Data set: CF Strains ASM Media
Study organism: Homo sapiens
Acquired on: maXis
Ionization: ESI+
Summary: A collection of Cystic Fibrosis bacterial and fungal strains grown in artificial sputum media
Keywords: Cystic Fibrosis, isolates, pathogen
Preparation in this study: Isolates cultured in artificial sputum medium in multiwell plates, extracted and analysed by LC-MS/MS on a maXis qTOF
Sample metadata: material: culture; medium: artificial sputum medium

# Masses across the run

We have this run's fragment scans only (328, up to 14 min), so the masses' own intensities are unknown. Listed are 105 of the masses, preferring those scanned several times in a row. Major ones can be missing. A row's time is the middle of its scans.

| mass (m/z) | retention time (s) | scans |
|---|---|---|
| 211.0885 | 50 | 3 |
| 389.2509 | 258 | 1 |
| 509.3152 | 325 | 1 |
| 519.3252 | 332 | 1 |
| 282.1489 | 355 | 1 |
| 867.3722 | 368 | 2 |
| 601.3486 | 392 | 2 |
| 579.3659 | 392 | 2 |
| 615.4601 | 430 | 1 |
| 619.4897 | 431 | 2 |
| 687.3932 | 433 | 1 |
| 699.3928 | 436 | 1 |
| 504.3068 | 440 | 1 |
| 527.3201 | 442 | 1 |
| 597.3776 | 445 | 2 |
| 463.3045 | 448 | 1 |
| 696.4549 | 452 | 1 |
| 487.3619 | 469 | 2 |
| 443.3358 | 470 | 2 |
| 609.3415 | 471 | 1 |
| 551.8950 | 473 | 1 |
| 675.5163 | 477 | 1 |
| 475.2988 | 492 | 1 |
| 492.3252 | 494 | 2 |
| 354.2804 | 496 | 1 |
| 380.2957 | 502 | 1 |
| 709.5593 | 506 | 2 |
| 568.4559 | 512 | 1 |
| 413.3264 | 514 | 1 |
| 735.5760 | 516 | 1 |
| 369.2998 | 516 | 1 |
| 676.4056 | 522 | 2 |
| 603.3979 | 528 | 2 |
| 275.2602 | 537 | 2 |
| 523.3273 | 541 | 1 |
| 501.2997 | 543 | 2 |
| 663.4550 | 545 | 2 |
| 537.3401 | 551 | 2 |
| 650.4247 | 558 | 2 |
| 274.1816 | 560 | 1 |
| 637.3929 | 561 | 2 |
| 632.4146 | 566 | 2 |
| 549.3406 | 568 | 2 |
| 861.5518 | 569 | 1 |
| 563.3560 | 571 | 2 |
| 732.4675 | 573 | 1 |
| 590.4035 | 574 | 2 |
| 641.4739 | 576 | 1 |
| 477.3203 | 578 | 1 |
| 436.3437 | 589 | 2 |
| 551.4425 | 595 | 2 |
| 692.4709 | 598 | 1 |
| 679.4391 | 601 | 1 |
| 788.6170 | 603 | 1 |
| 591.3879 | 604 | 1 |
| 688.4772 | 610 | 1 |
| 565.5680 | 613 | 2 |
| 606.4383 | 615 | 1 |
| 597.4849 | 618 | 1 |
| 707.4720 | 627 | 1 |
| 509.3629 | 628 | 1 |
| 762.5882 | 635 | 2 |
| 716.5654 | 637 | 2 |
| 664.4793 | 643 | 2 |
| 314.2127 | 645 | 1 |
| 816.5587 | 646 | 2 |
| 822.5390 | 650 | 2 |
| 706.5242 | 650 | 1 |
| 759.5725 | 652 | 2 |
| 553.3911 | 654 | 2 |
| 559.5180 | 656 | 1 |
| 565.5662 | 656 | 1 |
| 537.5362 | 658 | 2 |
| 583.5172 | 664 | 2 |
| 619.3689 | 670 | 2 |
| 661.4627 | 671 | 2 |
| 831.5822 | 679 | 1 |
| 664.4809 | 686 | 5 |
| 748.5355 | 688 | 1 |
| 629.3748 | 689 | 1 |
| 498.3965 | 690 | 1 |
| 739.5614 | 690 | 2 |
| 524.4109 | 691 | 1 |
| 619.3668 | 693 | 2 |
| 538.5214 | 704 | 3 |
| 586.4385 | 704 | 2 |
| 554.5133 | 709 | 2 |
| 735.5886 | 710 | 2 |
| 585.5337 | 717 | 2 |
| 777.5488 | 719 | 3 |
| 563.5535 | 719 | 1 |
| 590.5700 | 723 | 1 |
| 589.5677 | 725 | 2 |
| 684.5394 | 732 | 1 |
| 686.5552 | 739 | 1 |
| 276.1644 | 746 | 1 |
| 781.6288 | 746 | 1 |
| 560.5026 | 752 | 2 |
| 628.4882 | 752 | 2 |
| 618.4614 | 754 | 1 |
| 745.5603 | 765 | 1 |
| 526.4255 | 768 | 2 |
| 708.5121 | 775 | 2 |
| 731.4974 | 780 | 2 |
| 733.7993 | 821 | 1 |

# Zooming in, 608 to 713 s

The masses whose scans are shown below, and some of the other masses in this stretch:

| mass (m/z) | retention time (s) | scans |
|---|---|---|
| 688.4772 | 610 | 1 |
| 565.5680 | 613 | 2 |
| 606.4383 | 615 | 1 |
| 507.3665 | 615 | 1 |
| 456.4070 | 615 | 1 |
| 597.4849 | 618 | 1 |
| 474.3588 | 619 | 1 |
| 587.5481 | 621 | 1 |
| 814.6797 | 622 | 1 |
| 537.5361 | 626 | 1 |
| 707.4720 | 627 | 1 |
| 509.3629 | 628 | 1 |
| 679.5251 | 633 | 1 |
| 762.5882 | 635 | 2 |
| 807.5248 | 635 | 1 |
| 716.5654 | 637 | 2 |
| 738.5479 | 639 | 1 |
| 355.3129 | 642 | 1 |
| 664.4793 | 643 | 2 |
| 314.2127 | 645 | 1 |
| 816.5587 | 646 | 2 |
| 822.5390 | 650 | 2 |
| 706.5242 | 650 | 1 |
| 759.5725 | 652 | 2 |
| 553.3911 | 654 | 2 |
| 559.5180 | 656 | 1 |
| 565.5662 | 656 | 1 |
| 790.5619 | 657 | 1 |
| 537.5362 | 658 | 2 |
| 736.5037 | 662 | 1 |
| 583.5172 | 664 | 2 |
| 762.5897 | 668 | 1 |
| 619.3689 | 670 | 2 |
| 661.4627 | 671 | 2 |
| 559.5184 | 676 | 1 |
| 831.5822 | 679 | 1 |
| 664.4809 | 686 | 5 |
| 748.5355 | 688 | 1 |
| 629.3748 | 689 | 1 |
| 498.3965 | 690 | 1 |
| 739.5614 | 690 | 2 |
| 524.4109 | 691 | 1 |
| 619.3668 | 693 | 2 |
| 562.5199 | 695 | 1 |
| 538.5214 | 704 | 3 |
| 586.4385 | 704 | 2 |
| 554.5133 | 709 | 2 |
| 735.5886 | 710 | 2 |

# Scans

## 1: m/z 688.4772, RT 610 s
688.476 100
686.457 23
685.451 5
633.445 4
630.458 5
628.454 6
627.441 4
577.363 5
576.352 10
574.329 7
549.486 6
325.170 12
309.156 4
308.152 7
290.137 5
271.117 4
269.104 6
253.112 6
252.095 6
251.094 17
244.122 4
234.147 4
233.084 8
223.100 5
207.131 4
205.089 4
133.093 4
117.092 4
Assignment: Losses from the precursor: C2H4O2 to 628.454.

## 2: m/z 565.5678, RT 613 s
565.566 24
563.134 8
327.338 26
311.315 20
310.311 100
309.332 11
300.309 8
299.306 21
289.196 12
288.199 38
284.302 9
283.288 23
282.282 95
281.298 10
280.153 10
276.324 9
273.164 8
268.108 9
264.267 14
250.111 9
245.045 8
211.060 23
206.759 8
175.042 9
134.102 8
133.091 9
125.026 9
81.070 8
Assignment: Best ion formula, uncertain: C36H73N2O2+.

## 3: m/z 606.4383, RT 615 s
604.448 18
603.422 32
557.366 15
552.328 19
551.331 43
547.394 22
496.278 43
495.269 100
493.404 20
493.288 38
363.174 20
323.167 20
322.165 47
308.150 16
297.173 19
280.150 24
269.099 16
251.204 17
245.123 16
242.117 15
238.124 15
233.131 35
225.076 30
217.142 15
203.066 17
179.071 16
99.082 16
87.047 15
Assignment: Unassigned.

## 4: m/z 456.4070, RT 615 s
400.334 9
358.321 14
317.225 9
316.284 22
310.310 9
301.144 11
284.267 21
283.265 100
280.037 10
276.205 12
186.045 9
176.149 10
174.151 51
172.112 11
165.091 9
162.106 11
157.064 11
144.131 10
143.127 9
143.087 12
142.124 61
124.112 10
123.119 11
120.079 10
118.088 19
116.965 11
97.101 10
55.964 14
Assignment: Composition C27H54NO4+; not identified further. This scan alone may not settle the call.
Fragment ions: 97.101 C7H13+; 124.112 C8H14N+; 142.124 C8H16NO+; 165.091 C10H13O2+; 172.112 C12H14N+; 283.265 C18H35O2+ (C9H19NO2 lost); 310.310 C20H40NO+ (C7H14O3 lost); 316.284 C18H38NO3+ (C9H16O lost)

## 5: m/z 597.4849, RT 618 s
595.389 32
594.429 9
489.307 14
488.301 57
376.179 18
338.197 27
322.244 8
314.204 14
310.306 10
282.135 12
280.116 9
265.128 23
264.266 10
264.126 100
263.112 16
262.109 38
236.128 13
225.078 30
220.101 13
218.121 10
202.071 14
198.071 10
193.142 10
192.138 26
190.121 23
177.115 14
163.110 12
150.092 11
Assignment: Best ion formula, uncertain: C34H65N2O6+. This ion alone may not settle the call.

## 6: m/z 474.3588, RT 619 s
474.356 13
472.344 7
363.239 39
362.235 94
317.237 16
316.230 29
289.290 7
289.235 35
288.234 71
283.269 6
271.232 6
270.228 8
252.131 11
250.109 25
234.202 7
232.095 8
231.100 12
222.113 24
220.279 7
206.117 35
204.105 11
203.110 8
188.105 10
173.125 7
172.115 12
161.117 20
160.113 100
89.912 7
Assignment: Best ion formula, uncertain: C29H48NO4+. Likely class: Piperidines.
Fragment ions: 160.113 C11H14N+; 206.117 C12H16NO2+; 222.113 C12H16NO3+; 231.100 C14H15O3+; 232.095 C13H14NO3+; 250.109 C13H16NO4+; 288.234 C19H30NO+ (C10H18O3 lost); 289.290 C21H37+ (C8H11NO4 lost); 316.230 C20H30NO2+ (C9H18O2 lost); 362.235 C21H32NO4+ (C8H16 lost); 474.356 C29H48NO4+ precursor

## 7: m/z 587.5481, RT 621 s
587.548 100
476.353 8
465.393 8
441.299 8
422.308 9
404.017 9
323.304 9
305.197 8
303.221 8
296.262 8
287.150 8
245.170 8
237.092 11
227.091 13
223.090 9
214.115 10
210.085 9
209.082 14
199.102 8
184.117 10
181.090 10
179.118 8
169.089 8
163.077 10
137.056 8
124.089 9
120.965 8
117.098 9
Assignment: Composition C36H72N2NaO2+; not identified further. This ion alone may not settle the call.

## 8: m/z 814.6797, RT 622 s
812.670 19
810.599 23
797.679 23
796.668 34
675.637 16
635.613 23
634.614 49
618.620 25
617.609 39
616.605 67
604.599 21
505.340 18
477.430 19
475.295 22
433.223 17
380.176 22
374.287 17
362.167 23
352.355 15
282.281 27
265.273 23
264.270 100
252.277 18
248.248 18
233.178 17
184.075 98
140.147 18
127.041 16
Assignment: Losses from the precursor: H2O to 796.668, C6H12O6 to 634.614. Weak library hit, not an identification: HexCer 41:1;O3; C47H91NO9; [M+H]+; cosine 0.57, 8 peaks.

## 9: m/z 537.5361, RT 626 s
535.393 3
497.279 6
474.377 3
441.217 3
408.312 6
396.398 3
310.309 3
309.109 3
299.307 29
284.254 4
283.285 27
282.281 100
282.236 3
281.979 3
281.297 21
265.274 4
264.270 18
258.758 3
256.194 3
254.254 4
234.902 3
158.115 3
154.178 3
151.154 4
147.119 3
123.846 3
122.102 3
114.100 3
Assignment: C34H69N2O2+; most likely C34H68N2O2 as [M+H]+. No structure assigned. This scan alone may not settle the call.
Fragment ions: 264.270 C18H34N+; 281.297 C18H37N2+; 282.281 C18H36NO+; 299.307 C18H39N2O+
Possible structures for C34H68N2O2 [M+H]+ (probability): N-[2-(hexadecanoylamino)ethyl]hexadecanamide, CCCCCCCCCCCCCCCC(=O)NCCNC(=O)CCCCCCCCCCCCCCC 0.24; none of these 0.76

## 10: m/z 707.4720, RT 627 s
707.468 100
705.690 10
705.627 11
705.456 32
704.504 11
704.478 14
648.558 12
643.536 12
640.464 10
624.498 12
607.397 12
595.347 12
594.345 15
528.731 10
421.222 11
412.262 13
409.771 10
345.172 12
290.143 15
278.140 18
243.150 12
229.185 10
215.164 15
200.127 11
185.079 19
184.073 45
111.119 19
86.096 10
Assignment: Small ions: 86.096 C5H12N+.

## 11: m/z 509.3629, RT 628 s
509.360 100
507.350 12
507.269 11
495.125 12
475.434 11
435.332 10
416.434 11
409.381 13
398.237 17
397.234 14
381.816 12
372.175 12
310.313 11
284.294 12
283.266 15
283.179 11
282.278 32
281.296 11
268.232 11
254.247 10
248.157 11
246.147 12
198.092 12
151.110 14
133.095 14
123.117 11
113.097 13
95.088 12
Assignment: Small ions: 123.117 C9H15+, 113.097 C7H13O+.

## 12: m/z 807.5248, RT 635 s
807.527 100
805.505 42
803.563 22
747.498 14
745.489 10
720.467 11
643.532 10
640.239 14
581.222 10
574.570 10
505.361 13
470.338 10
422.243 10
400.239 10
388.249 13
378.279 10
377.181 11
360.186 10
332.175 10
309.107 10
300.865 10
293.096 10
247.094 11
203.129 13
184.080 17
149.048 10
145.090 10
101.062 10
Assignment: Best ion formula, uncertain: C44H81KO8P+. This ion alone may not settle the call.

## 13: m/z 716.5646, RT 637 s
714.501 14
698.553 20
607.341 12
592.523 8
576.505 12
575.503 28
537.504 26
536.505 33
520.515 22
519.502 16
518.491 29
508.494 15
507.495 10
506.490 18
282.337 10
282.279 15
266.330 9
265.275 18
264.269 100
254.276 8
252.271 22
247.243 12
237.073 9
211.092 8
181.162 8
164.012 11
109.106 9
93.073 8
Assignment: C40H78NO9+; most likely C40H77NO9 as [M+H]+. No structure assigned.
Fragment ions: 247.243 C18H31+; 264.269 C18H34N+; 282.279 C18H36NO+; 506.490 C33H64NO2+; 507.495 C37H63+; 518.491 C34H64NO2+ (C6H14O7 lost); 536.505 C34H66NO3+ (C6H12O6 lost); 537.504 C38H65O+; 575.503 C37H67O4+; 698.553 C40H76NO8+ (H2O lost)

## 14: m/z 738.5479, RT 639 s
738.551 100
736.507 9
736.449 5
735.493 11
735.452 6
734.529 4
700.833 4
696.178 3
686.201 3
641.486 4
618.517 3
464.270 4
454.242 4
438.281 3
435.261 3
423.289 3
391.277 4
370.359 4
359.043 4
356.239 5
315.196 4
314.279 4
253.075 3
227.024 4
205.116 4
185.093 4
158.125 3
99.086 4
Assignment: Appears at about the same time as scan 13, and together they fit one molecule, C40H77NO9, as [M+H]+ there and [M+Na]+ here. That would make the ion C40H77NNaO9+.

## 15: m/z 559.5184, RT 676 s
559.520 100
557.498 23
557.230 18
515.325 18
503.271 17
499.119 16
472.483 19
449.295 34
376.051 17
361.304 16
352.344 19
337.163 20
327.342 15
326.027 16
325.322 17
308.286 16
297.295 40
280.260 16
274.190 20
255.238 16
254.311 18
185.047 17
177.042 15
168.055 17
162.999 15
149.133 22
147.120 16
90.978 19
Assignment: Best ion formula, uncertain: C34H68N2NaO2+. This ion alone may not settle the call.

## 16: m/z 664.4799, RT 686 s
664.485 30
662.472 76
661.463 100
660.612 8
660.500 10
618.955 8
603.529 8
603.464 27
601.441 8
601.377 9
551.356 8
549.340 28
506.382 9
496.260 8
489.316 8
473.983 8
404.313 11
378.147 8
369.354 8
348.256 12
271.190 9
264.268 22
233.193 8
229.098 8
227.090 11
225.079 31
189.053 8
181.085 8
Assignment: Tentative formulas, best first: C35H70NO8S+, score 0.17.

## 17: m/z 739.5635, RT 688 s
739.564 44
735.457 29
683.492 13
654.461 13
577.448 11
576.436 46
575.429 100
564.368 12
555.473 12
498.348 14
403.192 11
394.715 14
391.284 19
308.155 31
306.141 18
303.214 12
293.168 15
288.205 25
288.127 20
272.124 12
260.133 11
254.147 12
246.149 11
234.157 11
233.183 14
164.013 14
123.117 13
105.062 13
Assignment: Small ions: 123.117 C9H15+.

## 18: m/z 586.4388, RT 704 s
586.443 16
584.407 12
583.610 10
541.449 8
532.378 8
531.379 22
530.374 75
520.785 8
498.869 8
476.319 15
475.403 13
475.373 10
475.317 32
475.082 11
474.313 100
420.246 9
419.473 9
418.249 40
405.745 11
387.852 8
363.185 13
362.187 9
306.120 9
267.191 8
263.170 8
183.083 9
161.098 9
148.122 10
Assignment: C36H61NO3P+; most likely C36H60NO3P as [M+H]+. No structure assigned. Likely class: Benzene and substituted derivatives. This scan alone may not settle the call.
Fragment ions: 362.187 C20H29NO3P+; 418.249 C24H37NO3P+ (C12H24 lost); 474.313 C28H45NO3P+ (C8H16 lost); 530.374 C32H53NO3P+ (C4H8 lost); 586.443 C36H61NO3P+ precursor
Possible structures for C36H60NO3P [M+H]+ (probability): CCCCN(CCCC)P(=O)(Oc1ccc(C(C)(C)C)cc1C(C)(C)C)Oc1ccc(C(C)(C)C)cc1C(C)(C)C (in silico) 0.09; CC(C)(C)c1cc(C(C)(C)C)c(OP(N)(=O)Oc2c(C(C)(C)C)cc(C(C)(C)C)cc2C(C)(C)C)c(C(C)(C)C)c1 (in silico) 0.03; none of these 0.88

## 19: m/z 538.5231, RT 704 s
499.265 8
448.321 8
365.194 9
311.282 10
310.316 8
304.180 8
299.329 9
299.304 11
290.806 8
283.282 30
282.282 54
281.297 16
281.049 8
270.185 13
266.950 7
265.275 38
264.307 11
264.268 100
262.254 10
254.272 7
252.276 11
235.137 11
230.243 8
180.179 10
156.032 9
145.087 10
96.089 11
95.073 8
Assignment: Probably Cer 34:1;O2, C34H67NO3, as [M+H]+.
Fragment ions: 145.087 C7H13O3+; 262.254 C18H32N+; 264.268 C18H34N+; 282.282 C18H36NO+; 299.329 C20H43O+

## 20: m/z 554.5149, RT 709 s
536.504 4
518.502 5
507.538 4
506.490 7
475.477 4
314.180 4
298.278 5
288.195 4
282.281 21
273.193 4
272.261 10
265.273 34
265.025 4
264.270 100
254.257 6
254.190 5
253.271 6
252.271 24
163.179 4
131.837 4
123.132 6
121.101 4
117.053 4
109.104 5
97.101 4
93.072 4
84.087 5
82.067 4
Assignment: Probably Cer 34:1;O3, C34H67NO4, as [M+H]+. This scan alone may not settle the call.
Fragment ions: 264.270 C18H34N+; 282.281 C18H36NO+; 506.490 C33H64NO2+ (CH4O2 lost)

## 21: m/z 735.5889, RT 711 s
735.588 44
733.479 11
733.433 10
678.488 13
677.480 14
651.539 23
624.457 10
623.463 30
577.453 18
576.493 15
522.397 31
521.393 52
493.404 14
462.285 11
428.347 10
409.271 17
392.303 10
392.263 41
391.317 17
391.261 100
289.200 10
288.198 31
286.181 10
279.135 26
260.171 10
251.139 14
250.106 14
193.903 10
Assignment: Tentative formulas, best first: C43H79N2O7+, score 0.32.

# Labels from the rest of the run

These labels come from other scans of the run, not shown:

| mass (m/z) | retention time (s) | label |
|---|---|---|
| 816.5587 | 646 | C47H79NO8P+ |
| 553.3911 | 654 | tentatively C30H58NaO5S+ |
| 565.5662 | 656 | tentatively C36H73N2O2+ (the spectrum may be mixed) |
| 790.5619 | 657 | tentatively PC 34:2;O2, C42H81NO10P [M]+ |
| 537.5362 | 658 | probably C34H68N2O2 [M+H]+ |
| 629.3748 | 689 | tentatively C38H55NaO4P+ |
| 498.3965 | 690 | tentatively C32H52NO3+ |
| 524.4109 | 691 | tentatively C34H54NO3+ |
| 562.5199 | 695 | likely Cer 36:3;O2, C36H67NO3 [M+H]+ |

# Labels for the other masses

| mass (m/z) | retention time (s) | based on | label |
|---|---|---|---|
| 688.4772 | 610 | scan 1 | not assigned |
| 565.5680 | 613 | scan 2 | tentatively C36H73N2O2+ |
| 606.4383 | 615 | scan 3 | not assigned |
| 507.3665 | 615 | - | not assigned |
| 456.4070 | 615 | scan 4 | probably C27H54NO4+ |
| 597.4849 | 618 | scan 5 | tentatively C34H65N2O6+ |
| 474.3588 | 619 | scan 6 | tentatively C29H48NO4+ |
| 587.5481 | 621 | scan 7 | probably C36H72N2NaO2+ |
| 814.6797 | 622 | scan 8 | not assigned |
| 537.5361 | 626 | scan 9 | probably C34H68N2O2 [M+H]+ |
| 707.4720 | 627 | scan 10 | not assigned |
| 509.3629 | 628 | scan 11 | not assigned |
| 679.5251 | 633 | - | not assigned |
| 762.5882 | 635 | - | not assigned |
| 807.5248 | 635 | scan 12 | tentatively C44H81KO8P+ |
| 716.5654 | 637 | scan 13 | probably C40H77NO9 [M+H]+ |
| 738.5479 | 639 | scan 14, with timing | probably [M+Na]+ of the molecule that gives 716.5654 (C40H77NO9) |
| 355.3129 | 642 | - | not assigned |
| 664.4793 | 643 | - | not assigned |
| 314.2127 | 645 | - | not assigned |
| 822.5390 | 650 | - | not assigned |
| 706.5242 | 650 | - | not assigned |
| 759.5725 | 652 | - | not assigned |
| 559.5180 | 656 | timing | probably [M+Na]+ of the molecule that gives 537.5362 (C34H68N2O2) |
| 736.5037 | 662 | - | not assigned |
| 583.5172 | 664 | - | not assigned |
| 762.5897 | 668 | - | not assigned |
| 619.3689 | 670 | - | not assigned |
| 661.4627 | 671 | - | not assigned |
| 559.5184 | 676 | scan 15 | tentatively C34H68N2NaO2+ |
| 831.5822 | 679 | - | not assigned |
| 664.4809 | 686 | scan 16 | not assigned |
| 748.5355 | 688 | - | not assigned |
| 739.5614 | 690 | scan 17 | not assigned |
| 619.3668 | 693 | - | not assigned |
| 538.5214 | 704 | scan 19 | likely Cer 34:1;O2, C34H67NO3 [M+H]+ |
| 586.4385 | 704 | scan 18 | probably C36H60NO3P [M+H]+ |
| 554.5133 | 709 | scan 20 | likely Cer 34:1;O3, C34H67NO4 [M+H]+ |
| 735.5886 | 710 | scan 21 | not assigned |

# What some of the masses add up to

- At 637 s, 2 masses probably come from one molecule, C40H77NO9: 716.5654 [M+H]+ and 738.5479 [M+Na]+.
- At 658 s, 2 masses probably come from one molecule, C34H68N2O2: 537.5362 [M+H]+ and 559.5180 [M+Na]+.